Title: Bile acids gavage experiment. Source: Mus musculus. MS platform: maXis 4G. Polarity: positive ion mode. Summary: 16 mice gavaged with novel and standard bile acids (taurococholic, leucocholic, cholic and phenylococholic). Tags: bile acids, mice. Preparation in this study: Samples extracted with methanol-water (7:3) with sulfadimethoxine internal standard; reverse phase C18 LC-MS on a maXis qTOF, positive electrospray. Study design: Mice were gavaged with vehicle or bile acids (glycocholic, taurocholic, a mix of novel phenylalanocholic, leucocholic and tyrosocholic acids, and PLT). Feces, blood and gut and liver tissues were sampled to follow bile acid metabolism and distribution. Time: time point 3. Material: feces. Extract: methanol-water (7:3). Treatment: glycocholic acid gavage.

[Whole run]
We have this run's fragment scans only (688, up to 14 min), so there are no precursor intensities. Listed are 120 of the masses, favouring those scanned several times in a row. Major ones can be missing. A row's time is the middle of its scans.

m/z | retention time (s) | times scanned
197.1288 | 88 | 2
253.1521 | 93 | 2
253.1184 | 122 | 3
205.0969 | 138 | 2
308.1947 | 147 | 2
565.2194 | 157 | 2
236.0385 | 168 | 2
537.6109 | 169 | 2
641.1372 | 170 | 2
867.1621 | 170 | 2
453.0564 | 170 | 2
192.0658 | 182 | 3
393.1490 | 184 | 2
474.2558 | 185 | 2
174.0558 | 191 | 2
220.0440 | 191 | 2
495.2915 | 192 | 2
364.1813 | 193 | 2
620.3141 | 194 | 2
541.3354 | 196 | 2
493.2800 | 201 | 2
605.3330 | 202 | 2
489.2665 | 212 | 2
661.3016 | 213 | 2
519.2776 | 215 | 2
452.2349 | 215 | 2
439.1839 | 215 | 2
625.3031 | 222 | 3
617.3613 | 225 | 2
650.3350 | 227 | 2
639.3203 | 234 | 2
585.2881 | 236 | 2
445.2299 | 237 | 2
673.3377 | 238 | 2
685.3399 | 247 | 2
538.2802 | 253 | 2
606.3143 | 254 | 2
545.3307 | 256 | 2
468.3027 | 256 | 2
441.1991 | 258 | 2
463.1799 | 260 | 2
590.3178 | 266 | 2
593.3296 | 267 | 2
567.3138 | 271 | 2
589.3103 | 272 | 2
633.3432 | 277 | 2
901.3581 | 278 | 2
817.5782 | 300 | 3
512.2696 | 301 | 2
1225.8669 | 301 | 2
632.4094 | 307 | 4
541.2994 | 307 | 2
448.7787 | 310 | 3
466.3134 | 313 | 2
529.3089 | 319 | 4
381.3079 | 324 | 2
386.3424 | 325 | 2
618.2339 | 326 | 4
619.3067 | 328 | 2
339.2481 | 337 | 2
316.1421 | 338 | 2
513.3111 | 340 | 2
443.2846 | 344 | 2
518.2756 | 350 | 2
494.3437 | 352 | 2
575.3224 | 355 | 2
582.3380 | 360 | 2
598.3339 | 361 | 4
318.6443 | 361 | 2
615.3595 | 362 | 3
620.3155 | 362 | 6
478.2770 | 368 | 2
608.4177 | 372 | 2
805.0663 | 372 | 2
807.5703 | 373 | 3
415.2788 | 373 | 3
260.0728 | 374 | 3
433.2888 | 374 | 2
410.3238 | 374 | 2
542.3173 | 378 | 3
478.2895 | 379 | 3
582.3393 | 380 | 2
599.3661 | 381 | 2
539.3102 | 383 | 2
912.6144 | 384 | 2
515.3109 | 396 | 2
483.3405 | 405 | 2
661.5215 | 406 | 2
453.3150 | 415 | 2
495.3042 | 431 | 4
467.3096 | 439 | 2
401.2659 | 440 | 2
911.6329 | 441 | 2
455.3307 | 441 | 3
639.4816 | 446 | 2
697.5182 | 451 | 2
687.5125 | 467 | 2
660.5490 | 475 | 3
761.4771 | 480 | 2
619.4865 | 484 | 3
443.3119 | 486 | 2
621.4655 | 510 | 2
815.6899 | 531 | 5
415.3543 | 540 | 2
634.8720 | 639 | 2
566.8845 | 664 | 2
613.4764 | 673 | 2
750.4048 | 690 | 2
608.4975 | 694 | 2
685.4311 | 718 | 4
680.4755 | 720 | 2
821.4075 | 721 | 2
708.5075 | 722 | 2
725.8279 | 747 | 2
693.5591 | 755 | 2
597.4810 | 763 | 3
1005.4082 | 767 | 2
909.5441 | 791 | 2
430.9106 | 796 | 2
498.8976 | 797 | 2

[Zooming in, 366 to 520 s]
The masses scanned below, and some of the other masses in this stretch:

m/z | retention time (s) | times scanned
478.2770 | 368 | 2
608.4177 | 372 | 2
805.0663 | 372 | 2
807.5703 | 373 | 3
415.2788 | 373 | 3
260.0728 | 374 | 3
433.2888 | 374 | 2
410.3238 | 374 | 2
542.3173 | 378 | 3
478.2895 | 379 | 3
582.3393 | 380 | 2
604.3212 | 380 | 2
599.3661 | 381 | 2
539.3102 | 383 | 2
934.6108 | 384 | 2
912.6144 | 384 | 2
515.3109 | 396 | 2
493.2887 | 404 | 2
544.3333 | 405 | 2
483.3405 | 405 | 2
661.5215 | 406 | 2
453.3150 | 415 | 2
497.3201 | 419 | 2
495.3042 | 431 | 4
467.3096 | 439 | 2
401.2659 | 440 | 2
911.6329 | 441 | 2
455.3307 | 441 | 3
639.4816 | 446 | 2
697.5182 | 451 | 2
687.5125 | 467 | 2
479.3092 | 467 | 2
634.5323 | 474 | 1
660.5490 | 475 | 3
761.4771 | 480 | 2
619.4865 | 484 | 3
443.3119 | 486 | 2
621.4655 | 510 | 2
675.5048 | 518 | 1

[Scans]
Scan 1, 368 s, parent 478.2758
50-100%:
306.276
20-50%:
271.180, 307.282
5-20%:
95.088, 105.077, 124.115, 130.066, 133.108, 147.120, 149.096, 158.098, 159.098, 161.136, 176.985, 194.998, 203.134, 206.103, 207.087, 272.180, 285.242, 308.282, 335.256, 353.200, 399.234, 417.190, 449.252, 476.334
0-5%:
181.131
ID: Low-mass fragments fit 158.098 C11H12N+, 130.066 C9H8N+.

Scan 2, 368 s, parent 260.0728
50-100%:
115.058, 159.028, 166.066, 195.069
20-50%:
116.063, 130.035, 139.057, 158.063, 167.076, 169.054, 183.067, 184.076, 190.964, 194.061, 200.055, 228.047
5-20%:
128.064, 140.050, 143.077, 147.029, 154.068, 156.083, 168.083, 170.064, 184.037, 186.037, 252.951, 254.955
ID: Best ion formula, uncertain: C14H14NO2S+.

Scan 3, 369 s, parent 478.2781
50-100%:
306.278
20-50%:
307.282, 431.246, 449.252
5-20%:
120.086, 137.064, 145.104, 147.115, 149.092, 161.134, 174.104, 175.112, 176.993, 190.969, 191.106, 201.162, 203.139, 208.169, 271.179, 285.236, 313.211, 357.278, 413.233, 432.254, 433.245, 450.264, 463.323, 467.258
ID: Low-mass fragments fit 161.134 C12H17+, 149.092 C5H13N2O3+.

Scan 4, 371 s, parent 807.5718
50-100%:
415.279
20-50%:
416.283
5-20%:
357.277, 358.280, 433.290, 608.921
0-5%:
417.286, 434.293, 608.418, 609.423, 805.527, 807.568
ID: The ion is C48H80NaO8+. A better scan would help confirm this.

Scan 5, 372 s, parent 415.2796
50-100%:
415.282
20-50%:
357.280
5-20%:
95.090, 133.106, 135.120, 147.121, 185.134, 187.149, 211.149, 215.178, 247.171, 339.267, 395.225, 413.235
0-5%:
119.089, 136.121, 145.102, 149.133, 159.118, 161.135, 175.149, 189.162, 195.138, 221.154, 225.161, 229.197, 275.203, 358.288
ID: [M+Na]+ of C24H40O4; probably Deoxycholic acid, CC(CCC(=O)O)C1CCC2C3CCC4CC(O)CCC4(C)C3CC(O)C12C or a near isomer.
Assigned peaks:
- 415.282 = precursor
- 275.203 = C18H27O2+
- 247.171 = C16H23O2+
- 221.154 = C14H21O2+
- 211.149 = C16H19+
- 195.138 = C12H19O2+
- 187.149 = C14H19+
- 185.134 = C14H17+
- 175.149 = C13H19+
- 159.118 = C12H15+
- 149.133 = C11H17+
- 145.102 = C11H13+
Candidates for C24H40O4 [M+Na]+, with the chance of each:
- 0.07 Deoxycholic acid, CC(CCC(=O)O)C1CCC2C3CCC4CC(O)CCC4(C)C3CC(O)C12C
- 0.03 1beta,3alpha-Dihydroxy-5beta-cholan-24-oic Acid, CC(CCC(=O)O)C1CCC2C3CCC4CC(O)CC(O)C4(C)C3CCC12C
- 0.90 not listed

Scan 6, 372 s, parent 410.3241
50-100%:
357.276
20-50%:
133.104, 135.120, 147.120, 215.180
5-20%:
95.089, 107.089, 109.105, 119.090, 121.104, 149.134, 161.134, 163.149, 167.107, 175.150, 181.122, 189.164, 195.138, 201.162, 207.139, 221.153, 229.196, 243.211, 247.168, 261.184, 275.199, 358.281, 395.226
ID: Comes out with scan 5, and together they fit one molecule, C24H40O4, as [M+Na]+ there and [M+NH4]+ here. So this ion is probably C24H44NO4+.

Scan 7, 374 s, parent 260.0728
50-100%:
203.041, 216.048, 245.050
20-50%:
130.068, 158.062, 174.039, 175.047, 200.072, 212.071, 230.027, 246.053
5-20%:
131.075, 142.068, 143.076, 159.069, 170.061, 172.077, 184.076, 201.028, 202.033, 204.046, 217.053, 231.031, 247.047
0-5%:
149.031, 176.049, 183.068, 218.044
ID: C14H14NO2S+; most likely C14H13NO2S as [M+H]+. No structure assigned.
Assigned peaks:
- 245.050 = C13H11NO2S+•
- 230.027 = C12H8NO2S+ (C2H6 lost)
- 216.048 = C12H10NOS+ (C2H4O lost)
- 212.071 = C13H10NO2+ (CH4S lost)
- 203.041 = C11H9NOS+•
- 202.033 = C11H8NOS+ (C3H6O lost)
- 200.072 = C12H10NO2+ (C2H4S lost)
- 184.076 = C12H10NO+ (C2H4OS lost)
- 175.047 = C10H9NS+•
- 172.077 = C11H10NO+ (C3H4OS lost)
- 170.061 = C11H8NO+ (C3H6OS lost)
- 159.069 = C10H9NO+•

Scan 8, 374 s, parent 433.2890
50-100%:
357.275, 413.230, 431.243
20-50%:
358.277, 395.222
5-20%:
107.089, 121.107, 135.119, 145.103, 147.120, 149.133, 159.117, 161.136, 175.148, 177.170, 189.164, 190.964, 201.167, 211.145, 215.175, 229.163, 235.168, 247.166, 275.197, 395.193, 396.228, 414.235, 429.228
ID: The ion is C24H42NaO5+. Another ion of the same compound would help confirm this. Some main peaks are unassigned, so the spectrum may be mixed.

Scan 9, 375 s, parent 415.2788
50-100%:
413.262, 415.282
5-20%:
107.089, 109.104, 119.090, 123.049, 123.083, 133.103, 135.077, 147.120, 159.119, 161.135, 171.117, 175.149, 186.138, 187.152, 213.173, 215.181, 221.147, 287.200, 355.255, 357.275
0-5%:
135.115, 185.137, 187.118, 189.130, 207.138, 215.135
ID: Best ion formula, uncertain: C24H40NaO4+.

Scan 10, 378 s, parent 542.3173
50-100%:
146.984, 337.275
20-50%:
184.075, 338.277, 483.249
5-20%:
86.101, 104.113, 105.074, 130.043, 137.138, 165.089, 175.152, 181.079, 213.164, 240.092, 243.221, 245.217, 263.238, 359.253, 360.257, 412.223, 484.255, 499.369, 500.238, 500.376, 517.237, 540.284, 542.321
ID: Best ion formula, uncertain: C26H50NNaO7P+. Likely class: Glycerophospholipids.
Assigned peaks:
- 542.321 = precursor
- 483.249 = C23H41NaO7P+ (C3H9N lost)
- 412.223 = C19H36NNaO5P+
- 337.275 = C21H37O3+
- 263.238 = C18H31O+
- 213.164 = C16H21+
- 165.089 = C8H14NaO2+
- 146.984 = C4H4O4P+

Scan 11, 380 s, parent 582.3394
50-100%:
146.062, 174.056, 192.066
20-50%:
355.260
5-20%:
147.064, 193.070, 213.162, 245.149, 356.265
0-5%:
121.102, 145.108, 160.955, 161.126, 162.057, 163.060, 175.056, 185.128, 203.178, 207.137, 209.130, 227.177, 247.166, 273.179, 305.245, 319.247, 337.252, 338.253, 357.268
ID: The ion is C34H48NO7+. A better scan would help confirm this.

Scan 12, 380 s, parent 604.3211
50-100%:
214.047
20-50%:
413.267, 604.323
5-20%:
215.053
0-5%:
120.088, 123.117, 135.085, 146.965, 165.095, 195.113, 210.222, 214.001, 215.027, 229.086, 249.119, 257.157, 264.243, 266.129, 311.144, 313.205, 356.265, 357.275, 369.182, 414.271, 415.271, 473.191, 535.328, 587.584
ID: C34H47NNaO7+; most likely C34H47NO7 as [M+Na]+. No structure assigned. Likely class: Steroids and steroid derivatives. Another ion of the same compound would help confirm this.
Assigned peaks:
- 604.323 = precursor
- 214.047 = C10H9NNaO3+

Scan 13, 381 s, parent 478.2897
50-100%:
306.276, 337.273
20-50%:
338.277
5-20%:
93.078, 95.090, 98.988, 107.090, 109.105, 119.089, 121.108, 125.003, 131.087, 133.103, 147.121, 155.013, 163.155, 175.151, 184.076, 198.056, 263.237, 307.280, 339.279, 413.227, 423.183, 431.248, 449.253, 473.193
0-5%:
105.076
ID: The ion is C23H45NO7P+.

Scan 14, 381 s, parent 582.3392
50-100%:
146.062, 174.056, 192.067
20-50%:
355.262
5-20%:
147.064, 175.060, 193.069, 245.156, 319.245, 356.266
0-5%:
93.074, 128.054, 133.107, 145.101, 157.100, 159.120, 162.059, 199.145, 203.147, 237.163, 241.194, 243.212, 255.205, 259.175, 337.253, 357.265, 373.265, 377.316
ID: Comes out with scan 12, and together they fit one molecule, C34H47NO7, as [M+Na]+ there and [M+H]+ here. That would make the ion C34H48NO7+.
Assigned peaks:
- 355.262 = C24H35O2+
- 319.245 = C24H31+
- 192.067 = C10H10NO3+
- 174.056 = C10H8NO2+
Candidates for C34H47NO7 [M+H]+, with the chance of each:
- 0.15 CC(CCC(=O)O)C1CCC2C3C(O)CC4CC(OC(=O)CC5C(=O)Nc6ccccc65)CCC4(C)C3CC(O)C12C (in silico)
- 0.85 not listed

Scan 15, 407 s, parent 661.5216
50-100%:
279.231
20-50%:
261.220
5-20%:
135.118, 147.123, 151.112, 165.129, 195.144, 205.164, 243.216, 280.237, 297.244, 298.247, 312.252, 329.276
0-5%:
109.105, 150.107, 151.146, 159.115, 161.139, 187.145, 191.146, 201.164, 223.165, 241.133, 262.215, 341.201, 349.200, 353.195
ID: Low-mass fragments fit 147.123 C5H15N4O+, 135.118 C10H15+.

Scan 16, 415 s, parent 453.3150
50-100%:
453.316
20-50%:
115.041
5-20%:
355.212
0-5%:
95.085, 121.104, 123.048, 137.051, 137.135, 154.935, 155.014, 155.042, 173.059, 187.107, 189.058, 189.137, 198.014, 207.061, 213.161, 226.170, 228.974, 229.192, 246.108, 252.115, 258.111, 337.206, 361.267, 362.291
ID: Best ion formula, uncertain: C24H46NaO6+. A better scan would help confirm this.

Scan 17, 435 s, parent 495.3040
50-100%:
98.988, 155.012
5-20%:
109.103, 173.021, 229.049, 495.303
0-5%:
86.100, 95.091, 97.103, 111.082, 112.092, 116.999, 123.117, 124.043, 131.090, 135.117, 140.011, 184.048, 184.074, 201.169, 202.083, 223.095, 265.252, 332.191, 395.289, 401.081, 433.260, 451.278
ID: Tentatively the lipid LPG O-18:2 (C24H47O8P, [M+H]+). A better scan would help confirm this.
Assigned peaks:
- 173.021 = C3H10O6P+

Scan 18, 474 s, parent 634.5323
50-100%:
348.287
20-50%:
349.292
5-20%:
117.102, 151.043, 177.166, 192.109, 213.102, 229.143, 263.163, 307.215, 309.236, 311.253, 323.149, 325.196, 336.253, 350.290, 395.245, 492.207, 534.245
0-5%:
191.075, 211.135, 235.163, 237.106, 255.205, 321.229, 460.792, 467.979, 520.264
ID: Low-mass fragments fit 117.102 C5H13N2O+. Candidate ion formulas, none certain: C34H72N3O7+ 0.08.

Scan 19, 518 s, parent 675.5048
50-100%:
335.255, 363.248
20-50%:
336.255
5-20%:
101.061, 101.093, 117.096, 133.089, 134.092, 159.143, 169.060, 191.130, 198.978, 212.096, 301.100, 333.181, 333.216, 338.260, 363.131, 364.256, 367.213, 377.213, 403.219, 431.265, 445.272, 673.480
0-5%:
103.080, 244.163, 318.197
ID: Best ion formula, uncertain: C36H72N2O7P+.

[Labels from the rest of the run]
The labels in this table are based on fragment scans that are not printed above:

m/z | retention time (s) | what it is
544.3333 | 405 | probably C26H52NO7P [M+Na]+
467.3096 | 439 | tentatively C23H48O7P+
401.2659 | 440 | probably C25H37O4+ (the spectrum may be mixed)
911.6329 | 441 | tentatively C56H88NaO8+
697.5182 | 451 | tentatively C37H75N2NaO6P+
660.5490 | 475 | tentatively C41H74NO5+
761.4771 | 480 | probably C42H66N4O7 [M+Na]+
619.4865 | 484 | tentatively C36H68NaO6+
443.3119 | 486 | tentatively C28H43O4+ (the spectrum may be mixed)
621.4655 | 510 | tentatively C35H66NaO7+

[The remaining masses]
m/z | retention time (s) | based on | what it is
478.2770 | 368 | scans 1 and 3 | not assigned
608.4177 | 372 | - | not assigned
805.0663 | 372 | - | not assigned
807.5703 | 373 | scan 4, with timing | probably [2M+Na]+ of the molecule that gives 415.2788 (likely Deoxycholic acid or an isomer)
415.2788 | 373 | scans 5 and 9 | likely Deoxycholic acid or an isomer, C24H40O4 [M+Na]+
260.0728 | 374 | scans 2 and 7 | probably C14H13NO2S [M+H]+
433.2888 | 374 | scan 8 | probably C24H42NaO5+ (the spectrum may be mixed)
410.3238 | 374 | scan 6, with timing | probably [M+NH4]+ of the molecule that gives 415.2788 (likely Deoxycholic acid or an isomer)
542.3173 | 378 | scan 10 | tentatively C26H50NNaO7P+
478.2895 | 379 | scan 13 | probably C23H45NO7P+
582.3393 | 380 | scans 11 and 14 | probably C34H47NO7 [M+H]+
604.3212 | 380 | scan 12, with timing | probably [M+Na]+ of the molecule that gives 582.3393 (C34H47NO7)
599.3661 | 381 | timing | probably [M+NH4]+ of the molecule that gives 582.3393 (C34H47NO7)
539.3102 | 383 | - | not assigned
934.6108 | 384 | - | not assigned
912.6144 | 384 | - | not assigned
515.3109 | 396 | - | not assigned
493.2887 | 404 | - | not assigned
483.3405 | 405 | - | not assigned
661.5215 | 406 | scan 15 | not assigned
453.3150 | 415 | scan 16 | tentatively C24H46NaO6+
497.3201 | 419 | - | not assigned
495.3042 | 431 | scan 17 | tentatively LPG O-18:2, C24H47O8P [M+H]+
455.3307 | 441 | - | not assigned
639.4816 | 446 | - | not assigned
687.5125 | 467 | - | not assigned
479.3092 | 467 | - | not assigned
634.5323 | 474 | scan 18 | not assigned
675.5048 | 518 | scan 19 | tentatively C36H72N2O7P+

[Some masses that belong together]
- At 373 s, 3 masses probably come from one molecule, likely Deoxycholic acid or an isomer (C24H40O4): 415.2788 [M+Na]+, 410.3238 [M+NH4]+ and 807.5703 [2M+Na]+.
- At 380 s, 3 masses probably come from one molecule, C34H47NO7: 582.3393 [M+H]+, 604.3212 [M+Na]+ and 599.3661 [M+NH4]+.